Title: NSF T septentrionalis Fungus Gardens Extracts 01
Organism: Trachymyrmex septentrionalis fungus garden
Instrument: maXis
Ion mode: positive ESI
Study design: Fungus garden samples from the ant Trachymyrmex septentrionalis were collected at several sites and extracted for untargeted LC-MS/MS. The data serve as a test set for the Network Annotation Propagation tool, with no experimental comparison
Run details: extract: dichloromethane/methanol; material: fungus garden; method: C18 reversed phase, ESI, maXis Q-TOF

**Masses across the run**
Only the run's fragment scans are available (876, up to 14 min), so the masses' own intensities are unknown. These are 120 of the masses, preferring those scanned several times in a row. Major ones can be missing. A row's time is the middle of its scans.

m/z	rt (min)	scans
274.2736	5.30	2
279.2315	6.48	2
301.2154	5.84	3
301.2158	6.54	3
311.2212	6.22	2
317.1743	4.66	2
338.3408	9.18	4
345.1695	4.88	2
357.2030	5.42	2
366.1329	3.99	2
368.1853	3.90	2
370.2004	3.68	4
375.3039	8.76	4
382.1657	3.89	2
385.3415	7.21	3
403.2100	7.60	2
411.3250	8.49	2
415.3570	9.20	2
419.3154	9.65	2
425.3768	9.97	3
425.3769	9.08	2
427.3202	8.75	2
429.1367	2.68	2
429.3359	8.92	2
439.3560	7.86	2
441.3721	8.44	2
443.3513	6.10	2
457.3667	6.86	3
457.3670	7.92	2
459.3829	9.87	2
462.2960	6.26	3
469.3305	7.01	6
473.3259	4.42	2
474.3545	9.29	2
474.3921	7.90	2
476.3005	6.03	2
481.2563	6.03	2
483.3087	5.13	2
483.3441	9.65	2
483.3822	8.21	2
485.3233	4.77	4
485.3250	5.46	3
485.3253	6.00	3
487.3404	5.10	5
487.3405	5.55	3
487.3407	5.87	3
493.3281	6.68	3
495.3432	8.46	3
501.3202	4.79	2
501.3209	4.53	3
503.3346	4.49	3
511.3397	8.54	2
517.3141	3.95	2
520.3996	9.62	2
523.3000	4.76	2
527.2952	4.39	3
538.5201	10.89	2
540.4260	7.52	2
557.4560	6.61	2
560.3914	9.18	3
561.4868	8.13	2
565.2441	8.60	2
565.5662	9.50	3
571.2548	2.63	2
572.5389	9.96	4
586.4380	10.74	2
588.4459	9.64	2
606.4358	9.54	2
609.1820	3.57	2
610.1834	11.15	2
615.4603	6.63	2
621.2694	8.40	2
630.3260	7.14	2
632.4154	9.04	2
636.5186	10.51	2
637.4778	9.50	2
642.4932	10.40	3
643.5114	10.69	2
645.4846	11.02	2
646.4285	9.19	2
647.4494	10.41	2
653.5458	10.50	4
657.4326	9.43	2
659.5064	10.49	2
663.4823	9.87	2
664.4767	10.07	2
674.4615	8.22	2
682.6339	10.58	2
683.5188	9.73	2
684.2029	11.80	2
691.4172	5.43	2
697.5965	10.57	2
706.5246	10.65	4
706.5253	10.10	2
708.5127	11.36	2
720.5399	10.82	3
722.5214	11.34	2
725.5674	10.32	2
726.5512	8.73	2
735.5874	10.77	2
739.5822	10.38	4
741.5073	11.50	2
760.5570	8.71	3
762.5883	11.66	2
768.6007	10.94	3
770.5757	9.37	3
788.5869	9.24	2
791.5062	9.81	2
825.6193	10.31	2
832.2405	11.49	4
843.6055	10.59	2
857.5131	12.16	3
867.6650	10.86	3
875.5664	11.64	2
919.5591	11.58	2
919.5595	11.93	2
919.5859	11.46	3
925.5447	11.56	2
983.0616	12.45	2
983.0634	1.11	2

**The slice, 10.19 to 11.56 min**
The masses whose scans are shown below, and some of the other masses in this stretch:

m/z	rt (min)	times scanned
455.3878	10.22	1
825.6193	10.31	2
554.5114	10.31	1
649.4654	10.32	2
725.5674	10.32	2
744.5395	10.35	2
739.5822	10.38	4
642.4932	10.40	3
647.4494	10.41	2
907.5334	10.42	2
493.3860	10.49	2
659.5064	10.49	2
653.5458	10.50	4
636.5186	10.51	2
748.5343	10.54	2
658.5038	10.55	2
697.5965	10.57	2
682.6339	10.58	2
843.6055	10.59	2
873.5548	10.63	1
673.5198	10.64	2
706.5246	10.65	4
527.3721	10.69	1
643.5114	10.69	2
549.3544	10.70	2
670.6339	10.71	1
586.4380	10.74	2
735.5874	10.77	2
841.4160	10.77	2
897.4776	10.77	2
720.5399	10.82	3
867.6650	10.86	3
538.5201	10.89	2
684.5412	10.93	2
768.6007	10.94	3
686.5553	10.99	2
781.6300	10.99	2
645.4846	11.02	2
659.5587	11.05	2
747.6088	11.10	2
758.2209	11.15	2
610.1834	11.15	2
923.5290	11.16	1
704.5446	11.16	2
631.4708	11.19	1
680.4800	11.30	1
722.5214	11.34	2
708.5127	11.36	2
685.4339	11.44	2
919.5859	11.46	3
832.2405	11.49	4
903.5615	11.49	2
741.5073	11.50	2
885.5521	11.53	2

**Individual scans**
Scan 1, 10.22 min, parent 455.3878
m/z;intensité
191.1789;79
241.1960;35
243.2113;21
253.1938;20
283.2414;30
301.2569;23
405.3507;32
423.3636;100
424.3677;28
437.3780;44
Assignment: The ion is C31H51O2+.
Peaks: 191.1789 C14H23+; 243.2113 C18H27+; 253.1938 C19H25+; 283.2414 C21H31+ (loss of C10H20O2); 405.3507 C30H45+; 423.3636 C30H47O+ (loss of CH4O); 437.3780 C31H49O+ (loss of H2O)
Ranked candidates for C31H50O2 [M+H]+: 0.37 COC1CCC2(C)C3CCC4C(=CCC5C(C)(C)C(=O)CCC45C)CC3(C)CCC2C1(C)C; 0.63 none of these

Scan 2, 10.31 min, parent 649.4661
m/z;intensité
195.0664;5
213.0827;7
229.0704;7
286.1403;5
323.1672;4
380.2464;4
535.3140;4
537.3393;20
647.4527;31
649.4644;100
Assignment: Ion formula probably C36H66NaO8+. This ion alone may not settle the call.

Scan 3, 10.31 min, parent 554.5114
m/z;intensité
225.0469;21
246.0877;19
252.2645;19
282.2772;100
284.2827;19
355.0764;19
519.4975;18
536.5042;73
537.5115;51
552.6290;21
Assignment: Ion formula probably C34H68NO4+.

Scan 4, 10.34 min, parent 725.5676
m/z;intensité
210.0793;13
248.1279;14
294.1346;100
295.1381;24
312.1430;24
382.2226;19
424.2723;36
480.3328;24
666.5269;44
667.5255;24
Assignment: Tentative formulas, best first: C41H77N2O8+, score 0.32. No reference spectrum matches.

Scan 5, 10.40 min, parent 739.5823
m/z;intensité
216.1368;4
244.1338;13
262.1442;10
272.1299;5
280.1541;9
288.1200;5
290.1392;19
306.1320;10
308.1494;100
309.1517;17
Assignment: Tentative formulas, best first: C42H79N2O8+, score 0.52. If C42H79N2O8+: fragments: 308.1494 C16H22NO5+, 306.1320 C16H20NO5+, 290.1392 C16H20NO4+, 280.1541 C15H22NO4+, 262.1442 C15H20NO3+, 244.1338 C15H18NO2+. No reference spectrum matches.

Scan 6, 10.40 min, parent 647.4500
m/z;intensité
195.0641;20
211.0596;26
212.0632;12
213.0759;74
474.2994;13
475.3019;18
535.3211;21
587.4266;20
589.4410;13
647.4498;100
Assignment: Likely formula C36H64O8 ([M+Na]+, ion C36H64NaO8+).
Peaks: 195.0641 C10H11O4+; 211.0596 C10H11O5+; 213.0759 C10H13O5+; 475.3019 C26H44NaO6+ (loss of C10H20O2); 535.3211 C28H48NaO8+ (loss of C8H16); 587.4266 C34H60NaO6+ (loss of C2H4O2); 589.4410 C34H62NaO6+ (loss of C2H2O2); 647.4498 precursor

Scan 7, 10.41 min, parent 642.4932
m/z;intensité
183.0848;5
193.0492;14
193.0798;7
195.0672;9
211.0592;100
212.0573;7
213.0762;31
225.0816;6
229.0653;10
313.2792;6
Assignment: Elutes with scan 6, and together they fit one molecule, C36H64O8, as [M+Na]+ there and [M+NH4]+ here. That would make the ion C36H68NO8+.
Peaks: 193.0492 C10H9O4+; 211.0592 C10H11O5+; 213.0762 C10H13O5+

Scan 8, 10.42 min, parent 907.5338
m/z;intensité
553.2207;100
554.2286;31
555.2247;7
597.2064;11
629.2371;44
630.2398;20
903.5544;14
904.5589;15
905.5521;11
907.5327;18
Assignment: Ion formula probably C55H72N4NaO6+.
Ranked candidates for C55H72N4O6 [M+Na]+: 0.23 Pheophytin-b, C=Cc1c(C)c2cc3nc(c4c5[nH]c(cc6nc(cc1[nH]2)C(C=O)=C6CC)c(C)c5C(=O)C4C(=O)OC)C(CCC(=O)OCC=C(C)CCCC(C)CCCC(C)CCCC(C)C)C3C; 0.04 C=CC1=C(C)C2=NC1=CC1=NC(=CC3=NC4=C(C5=NC(=C2)C(C)C5CC(O)C(=O)OCC=C(C)CCCC(C)CCCC(C)CCCC(C)C)C(C(=O)OC)C(=O)C4=C3C)C(CC)=C1C; 0.73 none of these

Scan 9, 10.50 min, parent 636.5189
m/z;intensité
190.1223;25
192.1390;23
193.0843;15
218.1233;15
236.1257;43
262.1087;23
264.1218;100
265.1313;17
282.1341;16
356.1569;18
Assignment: Ion formula probably C38H70NO6+.
Peaks: 190.1223 C12H16NO+; 192.1390 C12H18NO+; 264.1218 C14H18NO4+; 265.1313 C14H19NO4+•; 282.1341 C14H20NO5+

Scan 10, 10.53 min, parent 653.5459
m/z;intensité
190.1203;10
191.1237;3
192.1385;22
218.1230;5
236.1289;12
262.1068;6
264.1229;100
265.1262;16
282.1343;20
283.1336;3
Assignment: Ion formula probably C38H73N2O6+. This ion alone may not settle the call.
Peaks: 192.1385 C12H18NO+; 236.1289 C13H18NO3+; 262.1068 C14H16NO4+; 264.1229 C14H18NO4+; 282.1343 C14H20NO5+

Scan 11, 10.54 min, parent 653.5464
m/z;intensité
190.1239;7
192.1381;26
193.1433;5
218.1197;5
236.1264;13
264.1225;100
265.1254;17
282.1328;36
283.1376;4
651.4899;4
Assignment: Ion formula probably C38H73N2O6+. This ion alone may not settle the call.
Peaks: 192.1381 C12H18NO+; 264.1225 C14H18NO4+; 282.1328 C14H20NO5+

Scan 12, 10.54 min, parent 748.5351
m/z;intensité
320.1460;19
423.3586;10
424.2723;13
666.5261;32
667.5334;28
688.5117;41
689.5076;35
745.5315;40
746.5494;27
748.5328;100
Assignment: Ion formula probably C41H75NNaO9+. This ion alone may not settle the call.

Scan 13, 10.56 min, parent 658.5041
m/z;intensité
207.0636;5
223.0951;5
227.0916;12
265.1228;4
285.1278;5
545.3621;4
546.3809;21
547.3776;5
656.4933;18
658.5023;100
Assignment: Ion formula probably C38H69NNaO6+. This ion alone may not settle the call.

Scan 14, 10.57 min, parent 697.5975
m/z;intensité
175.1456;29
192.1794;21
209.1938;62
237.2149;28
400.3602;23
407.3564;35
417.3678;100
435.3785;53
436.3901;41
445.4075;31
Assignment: The ion is C42H81O7+. A better scan would help confirm this. Some main peaks are unassigned, so the spectrum may be mixed.

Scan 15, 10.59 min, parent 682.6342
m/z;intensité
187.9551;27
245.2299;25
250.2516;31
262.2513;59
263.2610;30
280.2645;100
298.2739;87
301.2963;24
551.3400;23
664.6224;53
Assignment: Likely formula C42H83NO5 ([M+H]+, ion C42H84NO5+).

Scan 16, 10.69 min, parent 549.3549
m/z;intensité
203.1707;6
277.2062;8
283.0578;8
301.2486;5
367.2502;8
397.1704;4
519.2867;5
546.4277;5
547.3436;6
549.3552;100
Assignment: Ion formula probably C33H50NaO5+. This ion alone may not settle the call.

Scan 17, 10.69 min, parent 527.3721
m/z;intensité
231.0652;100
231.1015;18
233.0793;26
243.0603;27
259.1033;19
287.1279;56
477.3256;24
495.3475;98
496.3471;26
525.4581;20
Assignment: Ion formula probably C33H51O5+.

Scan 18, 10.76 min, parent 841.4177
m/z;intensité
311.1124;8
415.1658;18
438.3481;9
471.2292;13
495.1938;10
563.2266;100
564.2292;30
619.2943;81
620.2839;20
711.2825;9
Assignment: Ion formula probably C49H61O12+. A better scan would help confirm this.

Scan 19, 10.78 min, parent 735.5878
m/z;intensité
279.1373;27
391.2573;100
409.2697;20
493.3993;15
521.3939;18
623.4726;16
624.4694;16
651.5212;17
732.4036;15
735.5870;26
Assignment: Ion formula probably C43H79N2O7+.
Peaks: 279.1373 C19H19O2+; 391.2573 C22H35N2O4+; 409.2697 C22H37N2O5+; 493.3993 C29H53N2O4+; 521.3939 C30H53N2O5+; 623.4726 C36H65NO7+•; 624.4694 C35H64N2O7+•; 735.5870 precursor

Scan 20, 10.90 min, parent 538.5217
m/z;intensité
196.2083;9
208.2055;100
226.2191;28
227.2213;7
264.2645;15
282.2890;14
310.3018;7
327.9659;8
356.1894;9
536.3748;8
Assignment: A weak lead: Cer 34:1;O2, C34H67NO3, [M+H]+. A better scan would help confirm this.
Peaks: 208.2055 C14H26N+

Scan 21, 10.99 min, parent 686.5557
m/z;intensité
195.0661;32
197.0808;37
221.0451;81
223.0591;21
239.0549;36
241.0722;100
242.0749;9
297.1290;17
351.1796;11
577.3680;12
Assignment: Ion formula probably C39H76NO8+. A better scan would help confirm this.
Peaks: 197.0808 C10H13O4+; 221.0451 C11H9O5+; 223.0591 C11H11O5+; 239.0549 C11H11O6+; 351.1796 C19H27O6+

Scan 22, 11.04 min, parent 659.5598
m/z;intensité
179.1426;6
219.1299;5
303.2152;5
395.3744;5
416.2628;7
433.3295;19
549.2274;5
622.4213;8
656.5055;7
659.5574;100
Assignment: Ion formula probably C42H75O5+.

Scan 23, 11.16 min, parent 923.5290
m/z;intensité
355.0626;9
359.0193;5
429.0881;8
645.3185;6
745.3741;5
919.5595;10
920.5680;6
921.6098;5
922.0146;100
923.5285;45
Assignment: Ion formula probably C55H72N4NaO7+. This ion alone may not settle the call. Some main peaks are unassigned, so the spectrum may be mixed.

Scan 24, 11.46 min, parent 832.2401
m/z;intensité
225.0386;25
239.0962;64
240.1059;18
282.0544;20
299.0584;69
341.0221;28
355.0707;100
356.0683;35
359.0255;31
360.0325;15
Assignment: Likely siloxane background ion. A better scan would help confirm this.

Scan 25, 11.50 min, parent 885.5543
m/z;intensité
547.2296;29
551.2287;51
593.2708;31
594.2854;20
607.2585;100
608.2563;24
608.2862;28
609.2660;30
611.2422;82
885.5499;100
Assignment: Ion formula probably C55H73N4O6+. A better scan would help confirm this.

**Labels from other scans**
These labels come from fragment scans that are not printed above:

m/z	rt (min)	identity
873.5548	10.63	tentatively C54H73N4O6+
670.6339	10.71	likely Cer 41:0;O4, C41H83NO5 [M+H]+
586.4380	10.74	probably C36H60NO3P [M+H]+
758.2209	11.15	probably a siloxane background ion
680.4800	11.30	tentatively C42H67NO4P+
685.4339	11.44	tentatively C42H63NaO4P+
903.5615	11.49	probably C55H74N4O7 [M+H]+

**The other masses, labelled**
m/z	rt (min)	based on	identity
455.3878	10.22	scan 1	C31H51O2+
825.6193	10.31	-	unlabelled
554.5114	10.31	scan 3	tentatively C34H68NO4+
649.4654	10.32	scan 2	tentatively C36H66NaO8+
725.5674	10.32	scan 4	unlabelled
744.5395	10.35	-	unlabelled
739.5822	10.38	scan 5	unlabelled
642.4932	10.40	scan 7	probably C36H64O8 [M+NH4]+
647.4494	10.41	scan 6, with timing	probably [M+Na]+ of the molecule that gives 642.4932 (C36H64O8)
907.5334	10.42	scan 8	tentatively C55H72N4NaO6+
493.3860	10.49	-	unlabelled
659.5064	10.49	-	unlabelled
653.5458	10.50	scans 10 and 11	tentatively C38H73N2O6+
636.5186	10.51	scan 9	tentatively C38H70NO6+
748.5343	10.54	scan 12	tentatively C41H75NNaO9+
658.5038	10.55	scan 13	tentatively C38H69NNaO6+
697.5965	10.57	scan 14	probably C42H81O7+ (the spectrum may be mixed)
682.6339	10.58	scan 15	probably C42H83NO5 [M+H]+
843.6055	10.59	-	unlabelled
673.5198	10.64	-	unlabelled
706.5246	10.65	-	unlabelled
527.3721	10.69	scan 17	tentatively C33H51O5+
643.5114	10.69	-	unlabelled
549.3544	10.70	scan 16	tentatively C33H50NaO5+
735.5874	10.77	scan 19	tentatively C43H79N2O7+
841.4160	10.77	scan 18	tentatively C49H61O12+
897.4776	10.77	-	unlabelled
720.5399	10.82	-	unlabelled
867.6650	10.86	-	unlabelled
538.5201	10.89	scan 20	tentatively Cer 34:1;O2, C34H67NO3 [M+H]+
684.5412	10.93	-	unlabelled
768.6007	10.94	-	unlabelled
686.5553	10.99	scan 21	tentatively C39H76NO8+
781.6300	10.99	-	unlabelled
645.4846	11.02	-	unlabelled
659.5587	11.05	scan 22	tentatively C42H75O5+
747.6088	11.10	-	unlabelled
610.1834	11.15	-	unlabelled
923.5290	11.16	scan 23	tentatively C55H72N4NaO7+ (the spectrum may be mixed)
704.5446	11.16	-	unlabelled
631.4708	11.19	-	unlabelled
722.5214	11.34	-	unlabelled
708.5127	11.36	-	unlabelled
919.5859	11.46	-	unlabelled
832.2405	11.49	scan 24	probably a siloxane background ion
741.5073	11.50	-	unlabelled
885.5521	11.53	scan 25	tentatively C55H73N4O6+

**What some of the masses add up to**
- At 10.40 min, 2 masses probably come from one molecule, C36H64O8: 642.4932 [M+NH4]+ and 647.4494 [M+Na]+.